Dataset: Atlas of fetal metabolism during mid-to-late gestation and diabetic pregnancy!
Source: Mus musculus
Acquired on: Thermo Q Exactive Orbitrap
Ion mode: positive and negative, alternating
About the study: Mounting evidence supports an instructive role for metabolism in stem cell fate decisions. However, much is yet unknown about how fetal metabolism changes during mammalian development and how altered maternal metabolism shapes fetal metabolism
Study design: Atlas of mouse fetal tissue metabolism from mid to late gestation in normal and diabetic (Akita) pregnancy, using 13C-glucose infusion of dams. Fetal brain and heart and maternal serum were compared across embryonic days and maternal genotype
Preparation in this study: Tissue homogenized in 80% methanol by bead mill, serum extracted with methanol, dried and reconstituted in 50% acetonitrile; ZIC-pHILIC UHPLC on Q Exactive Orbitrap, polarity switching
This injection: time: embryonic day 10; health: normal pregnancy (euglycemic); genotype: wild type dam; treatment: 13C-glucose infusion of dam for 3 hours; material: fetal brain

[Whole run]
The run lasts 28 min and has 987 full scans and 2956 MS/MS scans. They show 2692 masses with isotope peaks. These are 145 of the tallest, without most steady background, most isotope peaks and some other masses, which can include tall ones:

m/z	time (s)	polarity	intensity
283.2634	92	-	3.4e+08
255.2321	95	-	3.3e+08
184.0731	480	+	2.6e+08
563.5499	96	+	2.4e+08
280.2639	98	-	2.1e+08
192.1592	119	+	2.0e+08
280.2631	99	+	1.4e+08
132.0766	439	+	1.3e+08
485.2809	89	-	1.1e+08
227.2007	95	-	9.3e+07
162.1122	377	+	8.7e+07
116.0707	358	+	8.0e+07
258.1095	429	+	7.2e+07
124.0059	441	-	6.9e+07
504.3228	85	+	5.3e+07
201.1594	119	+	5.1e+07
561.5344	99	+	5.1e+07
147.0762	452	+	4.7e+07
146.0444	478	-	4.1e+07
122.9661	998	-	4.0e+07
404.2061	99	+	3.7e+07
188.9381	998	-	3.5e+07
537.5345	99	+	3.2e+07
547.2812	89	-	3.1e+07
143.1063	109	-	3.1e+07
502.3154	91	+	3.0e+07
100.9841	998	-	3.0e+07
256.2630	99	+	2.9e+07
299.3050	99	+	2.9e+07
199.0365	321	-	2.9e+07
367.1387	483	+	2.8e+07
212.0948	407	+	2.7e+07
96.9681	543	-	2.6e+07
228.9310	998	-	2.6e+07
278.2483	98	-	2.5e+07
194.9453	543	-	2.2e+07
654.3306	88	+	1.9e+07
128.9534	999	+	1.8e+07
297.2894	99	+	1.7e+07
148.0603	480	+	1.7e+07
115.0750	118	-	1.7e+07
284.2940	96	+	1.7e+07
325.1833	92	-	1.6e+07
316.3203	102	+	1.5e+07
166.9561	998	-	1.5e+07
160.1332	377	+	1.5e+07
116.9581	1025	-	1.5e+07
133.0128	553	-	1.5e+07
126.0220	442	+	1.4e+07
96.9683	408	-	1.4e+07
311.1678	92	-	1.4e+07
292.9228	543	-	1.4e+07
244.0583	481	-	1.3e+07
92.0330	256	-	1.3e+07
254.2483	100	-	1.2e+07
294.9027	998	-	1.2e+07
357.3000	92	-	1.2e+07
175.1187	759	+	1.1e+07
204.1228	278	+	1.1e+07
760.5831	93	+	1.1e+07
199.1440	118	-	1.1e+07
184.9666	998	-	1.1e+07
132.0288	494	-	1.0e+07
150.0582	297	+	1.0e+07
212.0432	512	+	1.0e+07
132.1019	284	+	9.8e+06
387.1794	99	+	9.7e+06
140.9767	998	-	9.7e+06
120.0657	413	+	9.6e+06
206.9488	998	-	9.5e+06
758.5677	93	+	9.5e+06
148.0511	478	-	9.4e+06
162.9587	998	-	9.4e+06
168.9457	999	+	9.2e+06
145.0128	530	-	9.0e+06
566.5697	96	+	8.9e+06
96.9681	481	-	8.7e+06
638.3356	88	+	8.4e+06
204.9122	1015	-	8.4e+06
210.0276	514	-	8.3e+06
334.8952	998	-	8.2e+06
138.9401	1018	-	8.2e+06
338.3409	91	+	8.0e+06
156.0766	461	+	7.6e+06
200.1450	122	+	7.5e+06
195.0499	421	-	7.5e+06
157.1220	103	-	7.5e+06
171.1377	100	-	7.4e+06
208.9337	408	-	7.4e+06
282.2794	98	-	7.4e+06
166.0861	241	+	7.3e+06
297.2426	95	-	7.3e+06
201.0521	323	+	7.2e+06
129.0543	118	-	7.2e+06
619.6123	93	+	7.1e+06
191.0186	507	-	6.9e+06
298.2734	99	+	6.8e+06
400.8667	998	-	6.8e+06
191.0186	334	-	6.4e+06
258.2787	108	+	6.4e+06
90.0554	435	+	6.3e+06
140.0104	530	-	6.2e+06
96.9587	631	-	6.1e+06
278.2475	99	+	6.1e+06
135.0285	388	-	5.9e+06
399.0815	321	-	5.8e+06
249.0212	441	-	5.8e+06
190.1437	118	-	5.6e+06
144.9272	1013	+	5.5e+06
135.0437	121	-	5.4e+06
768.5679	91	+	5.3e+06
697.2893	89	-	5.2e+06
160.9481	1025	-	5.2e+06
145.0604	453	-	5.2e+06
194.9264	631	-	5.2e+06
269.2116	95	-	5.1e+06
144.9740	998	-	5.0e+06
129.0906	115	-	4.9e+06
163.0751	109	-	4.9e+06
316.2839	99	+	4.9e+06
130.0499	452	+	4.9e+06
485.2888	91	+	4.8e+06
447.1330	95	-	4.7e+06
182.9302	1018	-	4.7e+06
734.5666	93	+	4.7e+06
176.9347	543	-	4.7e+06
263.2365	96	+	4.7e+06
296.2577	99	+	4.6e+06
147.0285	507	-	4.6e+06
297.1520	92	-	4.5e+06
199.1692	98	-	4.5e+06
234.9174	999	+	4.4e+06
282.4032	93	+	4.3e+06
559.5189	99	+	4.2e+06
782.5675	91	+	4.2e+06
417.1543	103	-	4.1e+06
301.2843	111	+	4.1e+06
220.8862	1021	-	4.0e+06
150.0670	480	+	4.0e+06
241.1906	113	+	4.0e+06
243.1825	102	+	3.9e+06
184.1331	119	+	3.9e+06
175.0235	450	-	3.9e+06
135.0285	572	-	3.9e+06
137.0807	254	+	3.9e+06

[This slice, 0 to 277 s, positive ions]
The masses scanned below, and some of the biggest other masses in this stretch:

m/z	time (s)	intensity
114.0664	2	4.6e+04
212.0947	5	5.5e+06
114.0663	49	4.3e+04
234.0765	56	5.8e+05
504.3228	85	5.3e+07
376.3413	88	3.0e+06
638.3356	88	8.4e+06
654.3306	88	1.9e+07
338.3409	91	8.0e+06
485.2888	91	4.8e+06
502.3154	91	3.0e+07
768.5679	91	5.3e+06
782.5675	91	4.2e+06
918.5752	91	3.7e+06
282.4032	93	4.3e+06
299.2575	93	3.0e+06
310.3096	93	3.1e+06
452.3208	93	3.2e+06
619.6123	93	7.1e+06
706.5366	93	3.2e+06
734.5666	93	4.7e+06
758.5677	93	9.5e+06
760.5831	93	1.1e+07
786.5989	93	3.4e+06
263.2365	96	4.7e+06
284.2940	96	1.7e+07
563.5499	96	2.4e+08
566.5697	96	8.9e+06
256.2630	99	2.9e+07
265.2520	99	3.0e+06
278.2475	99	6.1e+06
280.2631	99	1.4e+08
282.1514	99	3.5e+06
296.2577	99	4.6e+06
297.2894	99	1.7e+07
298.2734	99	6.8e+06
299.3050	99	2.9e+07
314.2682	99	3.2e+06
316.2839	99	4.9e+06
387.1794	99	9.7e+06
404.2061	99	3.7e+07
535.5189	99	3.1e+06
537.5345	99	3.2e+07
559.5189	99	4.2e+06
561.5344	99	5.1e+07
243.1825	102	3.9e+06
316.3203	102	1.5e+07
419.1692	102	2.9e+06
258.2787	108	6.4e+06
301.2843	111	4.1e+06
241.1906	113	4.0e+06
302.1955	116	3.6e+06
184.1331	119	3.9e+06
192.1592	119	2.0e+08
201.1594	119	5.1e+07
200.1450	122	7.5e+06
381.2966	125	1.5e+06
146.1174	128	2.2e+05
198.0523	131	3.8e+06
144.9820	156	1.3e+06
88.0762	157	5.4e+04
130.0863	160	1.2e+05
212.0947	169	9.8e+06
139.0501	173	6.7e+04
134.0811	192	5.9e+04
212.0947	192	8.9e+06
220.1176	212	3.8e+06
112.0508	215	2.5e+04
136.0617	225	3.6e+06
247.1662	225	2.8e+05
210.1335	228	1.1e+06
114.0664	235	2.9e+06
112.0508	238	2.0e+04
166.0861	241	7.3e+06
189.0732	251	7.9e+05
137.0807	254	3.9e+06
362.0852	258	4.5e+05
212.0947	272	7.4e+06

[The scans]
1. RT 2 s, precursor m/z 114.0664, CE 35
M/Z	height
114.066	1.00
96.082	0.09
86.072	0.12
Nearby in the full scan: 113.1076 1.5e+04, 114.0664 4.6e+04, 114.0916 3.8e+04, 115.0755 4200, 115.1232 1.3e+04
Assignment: Likely formula C4H7N3O ([M+H]+, ion C4H8N3O+). The spectrum may be mixed.
Chance of each structure: Creatinine, CN1CC(=O)NC1=N as [M+H]+, p=0.21 | Creatine, CN(CC(=O)O)C(=N)N as [M+H-H2O]+, p=0.05 | something else, p=0.74
Annotated peaks: 86.072 = C3H8N3+ | 114.066 = C4H8N3O+ precursor

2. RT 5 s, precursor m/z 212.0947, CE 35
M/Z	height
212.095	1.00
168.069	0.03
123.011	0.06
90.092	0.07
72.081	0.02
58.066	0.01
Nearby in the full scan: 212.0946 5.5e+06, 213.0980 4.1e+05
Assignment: Composition C7H18NO4S+; not identified further.
Annotated peaks: 58.066 = C3H8N+ | 72.081 = C4H10N+ | 90.092 = C4H12NO+ | 123.011 = C3H7O3S+ | 168.069 = C5H14NO3S+ | 212.095 = C7H18NO4S+ precursor

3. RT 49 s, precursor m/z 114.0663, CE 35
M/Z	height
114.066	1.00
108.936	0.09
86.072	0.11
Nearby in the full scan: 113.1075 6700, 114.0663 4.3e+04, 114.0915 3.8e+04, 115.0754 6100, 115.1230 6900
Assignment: Likely formula C4H7N3O ([M+H]+, ion C4H8N3O+). This scan alone may not settle the call.
Annotated peaks: 86.072 = C3H8N3+ | 114.066 = C4H8N3O+ precursor

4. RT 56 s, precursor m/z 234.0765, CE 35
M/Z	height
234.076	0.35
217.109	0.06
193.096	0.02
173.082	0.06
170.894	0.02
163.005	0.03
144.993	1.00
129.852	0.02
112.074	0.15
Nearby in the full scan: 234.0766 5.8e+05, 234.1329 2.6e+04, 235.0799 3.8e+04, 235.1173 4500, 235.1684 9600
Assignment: Tentatively C[N+](C)(CCO)CCCS(=O)(=O)[O-] (C7H17NO4S, [M+Na]+).
Chance of each structure for C7H17NO4S [M+Na]+: C[N+](C)(CCO)CCCS(=O)(=O)[O-], p=0.58 | something else, p=0.42
Annotated peaks: 112.074 = C4H11NNaO+ | 144.993 = C3H6NaO3S+ | 234.076 = C7H17NNaO4S+ precursor

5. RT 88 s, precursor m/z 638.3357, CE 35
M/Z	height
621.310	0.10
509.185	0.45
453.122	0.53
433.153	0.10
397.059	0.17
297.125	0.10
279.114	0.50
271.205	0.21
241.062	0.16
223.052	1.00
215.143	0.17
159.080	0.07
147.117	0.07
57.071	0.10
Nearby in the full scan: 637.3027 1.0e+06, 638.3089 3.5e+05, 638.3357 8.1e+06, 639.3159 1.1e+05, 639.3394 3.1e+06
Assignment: Tentatively CC(C)(C)c1ccc(OP2OCC3(CO2)COP(=O)(Oc2ccc(C(C)(C)C)cc2C(C)(C)C)OC3)c(C(C)(C)C)c1 (C33H50O7P2, [M+NH4]+).
Chance of each structure for C33H50O7P2 [M+NH4]+: CC(C)(C)c1ccc(OP2OCC3(CO2)COP(=O)(Oc2ccc(C(C)(C)C)cc2C(C)(C)C)OC3)c(C(C)(C)C)c1, p=0.53 | something else, p=0.47
Annotated peaks: 57.071 = C4H9+ | 147.117 = C11H15+ | 159.080 = C11H11O+ | 215.143 = C15H19O+ | 223.052 = C11H12O3P+ | 241.062 = C11H14O4P+ | 271.205 = C19H27O+ | 297.125 = C15H22O4P+ | 397.059 = C17H19O7P2+ | 433.153 = C19H31O7P2+ | 453.122 = C21H27O7P2+ | 509.185 = C25H35O7P2+ | 621.310 = C33H51O7P2+

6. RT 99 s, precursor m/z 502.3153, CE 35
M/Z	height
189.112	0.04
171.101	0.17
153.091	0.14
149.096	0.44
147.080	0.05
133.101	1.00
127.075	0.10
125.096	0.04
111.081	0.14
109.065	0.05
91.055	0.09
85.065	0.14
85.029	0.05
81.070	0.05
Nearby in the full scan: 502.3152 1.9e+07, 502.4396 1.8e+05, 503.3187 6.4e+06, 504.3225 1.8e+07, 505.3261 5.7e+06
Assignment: Likely CCCc1ccc(C2OC(C(O)CO)C3OC(c4ccc(CCC)cc4)OC(CCC)C3O2)cc1 (C29H40O6, [M+NH4]+). Likely class: Benzene and substituted derivatives.
Chance of each structure for C29H40O6 [M+NH4]+: CCCc1ccc(C2OC(C(O)CO)C3OC(c4ccc(CCC)cc4)OC(CCC)C3O2)cc1, p=0.80 | something else, p=0.20
Annotated peaks: 81.070 = C6H9+ | 85.029 = C4H5O2+ | 85.065 = C5H9O+ | 91.055 = C7H7+ benzyl/tropylium | 109.065 = C7H9O+ | 111.081 = C7H11O+ | 127.075 = C7H11O2+ | 133.101 = C10H13+ | 147.080 = C10H11O+ | 149.096 = C10H13O+ | 153.091 = C9H13O2+ | 171.101 = C9H15O3+ | 189.112 = C9H17O4+

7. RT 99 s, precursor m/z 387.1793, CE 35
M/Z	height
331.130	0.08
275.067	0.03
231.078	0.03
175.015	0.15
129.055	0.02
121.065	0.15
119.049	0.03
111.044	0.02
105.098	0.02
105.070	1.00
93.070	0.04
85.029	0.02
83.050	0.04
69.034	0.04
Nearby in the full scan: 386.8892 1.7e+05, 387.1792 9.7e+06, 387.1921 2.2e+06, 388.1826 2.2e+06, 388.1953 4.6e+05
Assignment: Likely formula C22H26O6 ([M+H]+, ion C22H27O6+).
Chance of each structure for C22H26O6 [M+H]+: Cc1ccc(C2OC3COC(c4ccc(C)cc4)OC3C(C(O)CO)O2)cc1, p=0.51 | Cc1ccc(C2OCC(C(O)C(O)C3COC(c4ccc(C)cc4)O3)O2)cc1, p=0.05 | something else, p=0.44
Annotated peaks: 93.070 = C7H9+ | 105.070 = C8H9+ | 121.065 = C8H9O+

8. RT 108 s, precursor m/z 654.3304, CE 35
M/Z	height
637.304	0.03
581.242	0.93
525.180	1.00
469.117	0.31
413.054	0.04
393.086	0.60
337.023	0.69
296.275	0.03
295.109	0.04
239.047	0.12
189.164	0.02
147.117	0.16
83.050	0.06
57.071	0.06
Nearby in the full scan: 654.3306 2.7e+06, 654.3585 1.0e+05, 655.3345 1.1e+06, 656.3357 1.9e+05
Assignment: Likely CC(C)(C)c1ccc(OP2(=O)OCC3(CO2)COP(=O)(Oc2ccc(C(C)(C)C)cc2C(C)(C)C)OC3)c(C(C)(C)C)c1 (C33H50O8P2, [M+NH4]+). Likely class: Organic phosphoric acids and derivatives.
Chance of each structure for C33H50O8P2 [M+NH4]+: CC(C)(C)c1ccc(OP2(=O)OCC3(CO2)COP(=O)(Oc2ccc(C(C)(C)C)cc2C(C)(C)C)OC3)c(C(C)(C)C)c1, p=0.72 | something else, p=0.28
Annotated peaks: 57.071 = C4H9+ | 83.050 = C5H7O+ | 147.117 = C11H15+ | 239.047 = C11H12O4P+ | 337.023 = C11H15O8P2+ | 393.086 = C15H23O8P2+ | 469.117 = C21H27O8P2+ | 525.180 = C25H35O8P2+ | 581.242 = C29H43O8P2+

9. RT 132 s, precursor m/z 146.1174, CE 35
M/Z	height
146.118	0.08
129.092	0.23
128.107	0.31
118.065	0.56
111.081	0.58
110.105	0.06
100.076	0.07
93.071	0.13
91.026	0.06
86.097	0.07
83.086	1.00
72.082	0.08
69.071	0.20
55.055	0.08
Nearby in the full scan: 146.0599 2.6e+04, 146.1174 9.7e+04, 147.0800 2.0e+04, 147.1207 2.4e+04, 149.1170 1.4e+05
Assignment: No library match. Formula: undetermined. Mass differences fit NH3 to 129.092, H2O to 128.107, H2O + NH3 to 111.081. Low-mass fragments fit 129.092 C7H13O2+, 100.076 C5H10NO+, 86.097 C5H12N+, 83.086 C6H11+, 72.082 C4H10N+, 69.071 C5H9+, 55.055 C4H7+.

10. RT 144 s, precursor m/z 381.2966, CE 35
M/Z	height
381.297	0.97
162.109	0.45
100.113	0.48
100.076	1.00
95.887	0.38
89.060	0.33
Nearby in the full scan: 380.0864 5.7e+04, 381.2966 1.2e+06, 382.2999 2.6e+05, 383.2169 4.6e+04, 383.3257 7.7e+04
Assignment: Composition C21H42NaO4+; not identified further. Another ion of the same compound would help confirm this. Some main peaks are unassigned, so the spectrum may be mixed.

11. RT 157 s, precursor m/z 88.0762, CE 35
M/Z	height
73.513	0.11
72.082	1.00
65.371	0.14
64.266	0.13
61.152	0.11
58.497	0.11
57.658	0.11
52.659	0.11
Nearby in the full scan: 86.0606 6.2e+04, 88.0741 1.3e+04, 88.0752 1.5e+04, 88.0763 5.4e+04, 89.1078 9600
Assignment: Composition C4H10NO+; not identified further. This scan alone may not settle the call.

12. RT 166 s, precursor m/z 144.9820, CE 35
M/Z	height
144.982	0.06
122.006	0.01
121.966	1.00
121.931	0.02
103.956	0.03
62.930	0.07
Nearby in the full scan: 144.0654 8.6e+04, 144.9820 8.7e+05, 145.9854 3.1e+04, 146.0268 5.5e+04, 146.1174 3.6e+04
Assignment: Reads as inorganic or metal-containing ion.

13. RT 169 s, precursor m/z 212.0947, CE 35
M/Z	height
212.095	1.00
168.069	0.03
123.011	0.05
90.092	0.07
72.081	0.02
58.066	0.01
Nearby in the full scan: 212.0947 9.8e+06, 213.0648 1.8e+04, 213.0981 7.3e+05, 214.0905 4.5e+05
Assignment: Composition C7H18NO4S+; not identified further.
Annotated peaks: 58.066 = C3H8N+ | 72.081 = C4H10N+ | 90.092 = C4H12NO+ | 123.011 = C3H7O3S+ | 168.069 = C5H14NO3S+ | 212.095 = C7H18NO4S+ precursor

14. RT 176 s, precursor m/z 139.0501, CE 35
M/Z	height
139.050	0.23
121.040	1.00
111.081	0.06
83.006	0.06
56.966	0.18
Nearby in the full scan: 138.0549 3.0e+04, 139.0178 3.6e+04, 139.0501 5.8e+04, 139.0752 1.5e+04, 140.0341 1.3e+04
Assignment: Likely formula C6H6N2O2 ([M+H]+, ion C6H7N2O2+). The spectrum may be mixed.
Chance of each structure for C6H6N2O2 [M+H]+: Urocanic acid, O=C(O)C=Cc1cnc[nH]1, p=0.32 | 2-aminonicotinic acid, Nc1ncccc1C(=O)O, p=0.12 | Nicoxamat, O=C(NO)c1cccnc1, p=0.10 | something else, p=0.46
Annotated peaks: 121.040 = C6H5N2O+ | 139.050 = C6H7N2O2+ precursor

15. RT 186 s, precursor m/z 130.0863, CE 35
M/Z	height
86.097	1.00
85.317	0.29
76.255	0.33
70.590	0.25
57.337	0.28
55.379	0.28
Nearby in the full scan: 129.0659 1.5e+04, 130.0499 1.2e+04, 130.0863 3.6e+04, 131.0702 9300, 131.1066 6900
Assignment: Composition C6H12NO2+; not identified further. This scan alone may not settle the call. Some main peaks are unassigned, so the spectrum may be mixed.

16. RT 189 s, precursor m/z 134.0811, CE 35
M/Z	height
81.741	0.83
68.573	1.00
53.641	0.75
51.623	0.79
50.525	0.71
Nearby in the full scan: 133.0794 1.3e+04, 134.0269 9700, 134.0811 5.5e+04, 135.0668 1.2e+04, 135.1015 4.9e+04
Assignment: Composition C5H12NO3+; not identified further. This scan alone may not settle the call. Some main peaks are unassigned, so the spectrum may be mixed.

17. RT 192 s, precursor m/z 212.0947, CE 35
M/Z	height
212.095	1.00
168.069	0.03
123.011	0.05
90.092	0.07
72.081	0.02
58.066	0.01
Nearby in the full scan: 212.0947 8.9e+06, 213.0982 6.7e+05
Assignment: Composition C7H18NO4S+; not identified further. Likely class: Organic sulfonic acids and derivatives.
Annotated peaks: 58.066 = C3H8N+ | 72.081 = C4H10N+ | 90.092 = C4H12NO+ | 123.011 = C3H7O3S+ | 168.069 = C5H14NO3S+ | 212.095 = C7H18NO4S+ precursor

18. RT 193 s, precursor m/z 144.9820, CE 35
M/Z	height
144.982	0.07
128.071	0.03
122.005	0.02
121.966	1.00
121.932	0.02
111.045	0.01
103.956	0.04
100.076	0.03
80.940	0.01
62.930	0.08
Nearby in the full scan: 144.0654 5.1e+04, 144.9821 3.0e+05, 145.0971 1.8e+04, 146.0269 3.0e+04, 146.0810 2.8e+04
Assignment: Reads as inorganic or metal-containing ion. This scan alone may not settle the call.

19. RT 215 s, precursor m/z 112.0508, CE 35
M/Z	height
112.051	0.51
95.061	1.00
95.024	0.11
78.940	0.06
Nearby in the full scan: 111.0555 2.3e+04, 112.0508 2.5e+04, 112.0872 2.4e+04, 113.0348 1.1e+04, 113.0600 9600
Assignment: Composition C4H6N3O+; not identified further. This scan alone may not settle the call. Some main peaks are unassigned, so the spectrum may be mixed. The spectrum may be mixed.

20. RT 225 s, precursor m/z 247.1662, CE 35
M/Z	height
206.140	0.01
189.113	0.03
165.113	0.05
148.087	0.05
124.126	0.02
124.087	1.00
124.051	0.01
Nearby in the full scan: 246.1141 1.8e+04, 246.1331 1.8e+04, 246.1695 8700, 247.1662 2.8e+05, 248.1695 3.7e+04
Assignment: Tentative composition C12H19N6+.
Annotated peaks: 124.087 = C6H10N3+ | 148.087 = C8H10N3+ | 165.113 = C8H13N4+

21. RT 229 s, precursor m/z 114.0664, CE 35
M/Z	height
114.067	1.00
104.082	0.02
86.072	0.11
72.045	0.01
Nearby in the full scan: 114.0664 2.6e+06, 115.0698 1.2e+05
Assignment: Likely Creatinine, CN1CC(=O)NC1=N (C4H7N3O, [M+H]+).
Chance of each structure: Creatinine, CN1CC(=O)NC1=N as [M+H]+, p=0.71 | Creatine, CN(CC(=O)O)C(=N)N as [M+H-H2O]+, p=0.05 | something else, p=0.24
Annotated peaks: 72.045 = C3H6NO+ | 86.072 = C3H8N3+ | 114.067 = C4H8N3O+ precursor

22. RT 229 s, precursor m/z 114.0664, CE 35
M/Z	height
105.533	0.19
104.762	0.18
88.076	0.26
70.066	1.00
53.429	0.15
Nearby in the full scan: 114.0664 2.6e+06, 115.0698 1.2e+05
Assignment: Tentative composition C4H8N3O+.

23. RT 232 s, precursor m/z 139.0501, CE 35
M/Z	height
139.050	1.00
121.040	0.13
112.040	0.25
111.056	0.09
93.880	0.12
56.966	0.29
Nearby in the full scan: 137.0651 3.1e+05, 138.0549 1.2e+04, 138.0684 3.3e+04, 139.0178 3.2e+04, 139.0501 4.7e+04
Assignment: Likely formula C6H6N2O2 ([M+H]+, ion C6H7N2O2+). The spectrum may be mixed.
Chance of each structure for C6H6N2O2 [M+H]+: 2-aminonicotinic acid, Nc1ncccc1C(=O)O, p=0.25 | 5H-1,3-diazepine-6-carboxylic acid, O=C(O)C1=CN=CN=CC1, p=0.05 | something else, p=0.70
Annotated peaks: 111.056 = C5H7N2O+ | 112.040 = C5H6NO2+ | 121.040 = C6H5N2O+ | 139.050 = C6H7N2O2+ precursor

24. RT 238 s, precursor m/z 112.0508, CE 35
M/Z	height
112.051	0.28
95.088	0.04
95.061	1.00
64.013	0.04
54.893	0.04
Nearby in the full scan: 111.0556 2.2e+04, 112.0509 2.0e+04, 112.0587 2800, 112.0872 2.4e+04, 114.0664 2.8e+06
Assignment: Composition C4H6N3O+; not identified further. This scan alone may not settle the call. Some main peaks are unassigned, so the spectrum may be mixed. The spectrum may be mixed.

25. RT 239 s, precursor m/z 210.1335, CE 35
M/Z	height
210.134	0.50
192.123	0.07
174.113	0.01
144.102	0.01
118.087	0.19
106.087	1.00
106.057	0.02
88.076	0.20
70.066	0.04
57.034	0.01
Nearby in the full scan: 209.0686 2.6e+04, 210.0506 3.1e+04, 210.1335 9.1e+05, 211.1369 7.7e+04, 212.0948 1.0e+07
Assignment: Likely bis-tris, OCCN(CCO)C(CO)(CO)CO (C8H19NO5, [M+H]+). Likely class: Organonitrogen compounds.
Chance of each structure for C8H19NO5 [M+H]+: bis-tris, OCCN(CCO)C(CO)(CO)CO, p=0.87 | something else, p=0.13
Annotated peaks: 88.076 = C4H10NO+ | 106.087 = C4H12NO2+ | 118.087 = C5H12NO2+ | 192.123 = C8H18NO4+ | 210.134 = C8H20NO5+ precursor

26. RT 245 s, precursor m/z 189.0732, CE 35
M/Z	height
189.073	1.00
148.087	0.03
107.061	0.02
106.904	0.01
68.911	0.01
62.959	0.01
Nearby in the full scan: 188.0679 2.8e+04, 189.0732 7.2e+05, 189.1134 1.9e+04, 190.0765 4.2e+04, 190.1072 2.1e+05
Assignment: Composition C6H14NaO5+; not identified further. Another ion of the same compound would help confirm this.

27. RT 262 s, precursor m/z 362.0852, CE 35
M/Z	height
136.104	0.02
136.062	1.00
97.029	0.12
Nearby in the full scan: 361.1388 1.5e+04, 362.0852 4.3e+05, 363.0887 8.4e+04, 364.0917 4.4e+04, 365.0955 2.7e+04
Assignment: Tentatively COP(=O)(O)OCC1OC(n2cnc3c(N)ncnc32)C(O)C1O (C11H16N5O7P, [M+H]+).
Chance of each structure for C11H16N5O7P [M+H]+: COP(=O)(O)OCC1OC(n2cnc3c(N)ncnc32)C(O)C1O, p=0.69 | something else, p=0.31
Annotated peaks: 97.029 = C5H5O2+ | 136.062 = C5H6N5+

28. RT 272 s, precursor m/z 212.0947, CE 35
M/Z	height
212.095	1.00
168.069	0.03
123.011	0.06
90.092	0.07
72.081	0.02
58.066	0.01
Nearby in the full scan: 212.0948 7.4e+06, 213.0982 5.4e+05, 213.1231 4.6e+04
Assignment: Composition C7H18NO4S+; not identified further. Likely class: Organic sulfonic acids and derivatives.
Annotated peaks: 58.066 = C3H8N+ | 72.081 = C4H10N+ | 90.092 = C4H12NO+ | 123.011 = C3H7O3S+ | 168.069 = C5H14NO3S+ | 212.095 = C7H18NO4S+ precursor

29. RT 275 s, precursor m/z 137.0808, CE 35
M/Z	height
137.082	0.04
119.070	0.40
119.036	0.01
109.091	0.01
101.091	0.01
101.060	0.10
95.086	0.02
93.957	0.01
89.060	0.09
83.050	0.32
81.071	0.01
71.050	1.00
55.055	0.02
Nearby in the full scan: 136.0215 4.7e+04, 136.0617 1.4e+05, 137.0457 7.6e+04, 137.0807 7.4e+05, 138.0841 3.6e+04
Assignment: Likely Pentaerythritol, OCC(CO)(CO)CO (C5H12O4, [M+H]+).
Chance of each structure for C5H12O4 [M+H]+: Pentaerythritol, OCC(CO)(CO)CO, p=0.73 | 2-Methylerythritol, CC(O)(CO)C(O)CO, p=0.04 | something else, p=0.23
Annotated peaks: 71.050 = C4H7O+ | 83.050 = C5H7O+ | 89.060 = C4H9O2+ | 101.060 = C5H9O2+ | 119.070 = C5H11O3+ | 137.082 = C5H13O4+ precursor

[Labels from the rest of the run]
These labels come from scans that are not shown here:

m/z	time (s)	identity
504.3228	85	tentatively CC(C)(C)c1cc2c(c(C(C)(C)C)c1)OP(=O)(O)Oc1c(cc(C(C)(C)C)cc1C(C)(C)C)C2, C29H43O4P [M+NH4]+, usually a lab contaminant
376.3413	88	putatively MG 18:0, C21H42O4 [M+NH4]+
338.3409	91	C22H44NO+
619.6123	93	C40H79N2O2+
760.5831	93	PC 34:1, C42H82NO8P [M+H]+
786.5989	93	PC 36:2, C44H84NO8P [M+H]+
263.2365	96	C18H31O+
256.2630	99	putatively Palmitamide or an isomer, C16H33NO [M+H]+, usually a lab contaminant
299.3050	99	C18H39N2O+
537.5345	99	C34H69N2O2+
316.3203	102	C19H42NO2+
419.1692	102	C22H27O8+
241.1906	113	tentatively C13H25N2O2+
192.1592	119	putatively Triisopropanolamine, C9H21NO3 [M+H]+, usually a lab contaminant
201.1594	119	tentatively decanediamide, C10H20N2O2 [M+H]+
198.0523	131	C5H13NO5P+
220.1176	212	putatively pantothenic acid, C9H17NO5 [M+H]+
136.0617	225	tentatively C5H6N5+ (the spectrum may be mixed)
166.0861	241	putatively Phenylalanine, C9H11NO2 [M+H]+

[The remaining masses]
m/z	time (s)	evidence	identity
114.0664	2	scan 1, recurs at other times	probably C4H7N3O [M+H]+ (the spectrum may be mixed) (perhaps background, or a peak's tail)
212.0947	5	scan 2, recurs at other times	C7H18NO4S+ (perhaps background, or a peak's tail)
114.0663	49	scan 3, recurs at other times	probably C4H7N3O [M+H]+ (perhaps background, or a peak's tail)
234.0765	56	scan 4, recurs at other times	tentatively C[N+](C)(CCO)CCCS(=O)(=O)[O-], C7H17NO4S [M+Na]+, usually a lab contaminant (perhaps background, or a peak's tail)
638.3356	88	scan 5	tentatively CC(C)(C)c1ccc(OP2OCC3(CO2)COP(=O)(Oc2ccc(C(C)(C)C)cc2C(C)(C)C)OC3)c(C(C)(C)C)c1, C33H50O7P2 [M+NH4]+, usually a lab contaminant
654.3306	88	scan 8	likely CC(C)(C)c1ccc(OP2(=O)OCC3(CO2)COP(=O)(Oc2ccc(C(C)(C)C)cc2C(C)(C)C)OC3)c(C(C)(C)C)c1, C33H50O8P2 [M+NH4]+, usually a lab contaminant
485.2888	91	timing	probably [M+H]+ of the molecule that gives 502.3154 (C29H40O6)
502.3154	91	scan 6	likely CCCc1ccc(C2OC(C(O)CO)C3OC(c4ccc(CCC)cc4)OC(CCC)C3O2)cc1, C29H40O6 [M+NH4]+
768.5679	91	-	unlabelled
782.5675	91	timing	probably [M+Na]+ of the molecule that gives 760.5831 (PC 34:1)
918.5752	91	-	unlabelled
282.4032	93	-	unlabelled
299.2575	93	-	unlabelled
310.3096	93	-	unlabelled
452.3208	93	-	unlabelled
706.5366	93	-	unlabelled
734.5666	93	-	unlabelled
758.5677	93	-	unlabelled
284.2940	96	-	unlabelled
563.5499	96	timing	probably [2M+H]+ of the molecule that gives 299.3050 (C18H35NO)
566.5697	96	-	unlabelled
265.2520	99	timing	probably [M+H-NH3]+ of the molecule that gives 299.3050 (C18H35NO)
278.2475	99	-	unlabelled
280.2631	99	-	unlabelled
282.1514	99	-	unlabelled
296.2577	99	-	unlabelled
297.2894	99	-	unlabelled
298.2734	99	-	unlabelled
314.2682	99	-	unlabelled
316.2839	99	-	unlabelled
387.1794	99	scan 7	probably C22H26O6 [M+H]+
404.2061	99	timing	probably [M+NH4]+ of the molecule that gives 387.1794 (C22H26O6)
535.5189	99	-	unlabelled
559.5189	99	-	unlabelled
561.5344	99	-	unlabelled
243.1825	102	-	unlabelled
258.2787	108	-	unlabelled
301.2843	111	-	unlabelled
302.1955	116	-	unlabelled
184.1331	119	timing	probably [M+H-NH3]+ of the molecule that gives 201.1594 (tentatively decanediamide)
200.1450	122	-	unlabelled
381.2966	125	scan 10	probably C21H42NaO4+ (the spectrum may be mixed)
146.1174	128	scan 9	unlabelled
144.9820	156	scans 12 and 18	probably an inorganic or metal-containing ion
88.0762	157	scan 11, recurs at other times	probably C4H10NO+ (perhaps background, or a peak's tail)
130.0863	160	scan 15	probably C6H12NO2+ (the spectrum may be mixed)
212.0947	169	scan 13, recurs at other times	C7H18NO4S+ (perhaps background, or a peak's tail)
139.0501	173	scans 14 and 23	probably C6H6N2O2 [M+H]+ (the spectrum may be mixed)
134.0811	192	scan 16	probably C5H12NO3+ (the spectrum may be mixed)
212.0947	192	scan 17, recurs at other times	C7H18NO4S+ (perhaps background, or a peak's tail)
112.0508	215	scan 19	probably C4H6N3O+ (the spectrum may be mixed)
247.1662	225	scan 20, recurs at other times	tentatively C12H19N6+ (perhaps background, or a peak's tail)
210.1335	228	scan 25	likely bis-tris, C8H19NO5 [M+H]+, usually a lab contaminant
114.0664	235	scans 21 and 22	likely Creatinine, C4H7N3O [M+H]+
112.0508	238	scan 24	probably C4H6N3O+ (the spectrum may be mixed)
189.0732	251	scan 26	probably C6H14NaO5+
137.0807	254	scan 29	likely Pentaerythritol, C5H12O4 [M+H]+
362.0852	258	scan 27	tentatively COP(=O)(O)OCC1OC(n2cnc3c(N)ncnc32)C(O)C1O, C11H16N5O7P [M+H]+
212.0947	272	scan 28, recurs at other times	C7H18NO4S+ (perhaps background, or a peak's tail)

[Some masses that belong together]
- At 91 s, 2 masses probably come from one molecule, likely CCCc1ccc(C2OC(C(O)CO)C3OC(c4ccc(CCC)cc4)OC(CCC)C3O2)cc1 (C29H40O6): 502.3154 [M+NH4]+ and 485.2888 [M+H]+.
- At 93 s, 2 masses probably come from one molecule, PC 34:1 (C42H82NO8P): 760.5831 [M+H]+ and 782.5675 [M+Na]+.
- At 99 s, 2 masses probably come from one molecule, C22H26O6: 387.1794 [M+H]+ and 404.2061 [M+NH4]+.
- At 99 s, 3 masses probably come from one molecule, C18H35NO: 299.3050 [M+NH4]+, 563.5499 [2M+H]+ and 265.2520 [M+H-NH3]+.
- At 119 s, 2 masses probably come from one molecule, tentatively decanediamide (C10H20N2O2): 201.1594 [M+H]+ and 184.1331 [M+H-NH3]+.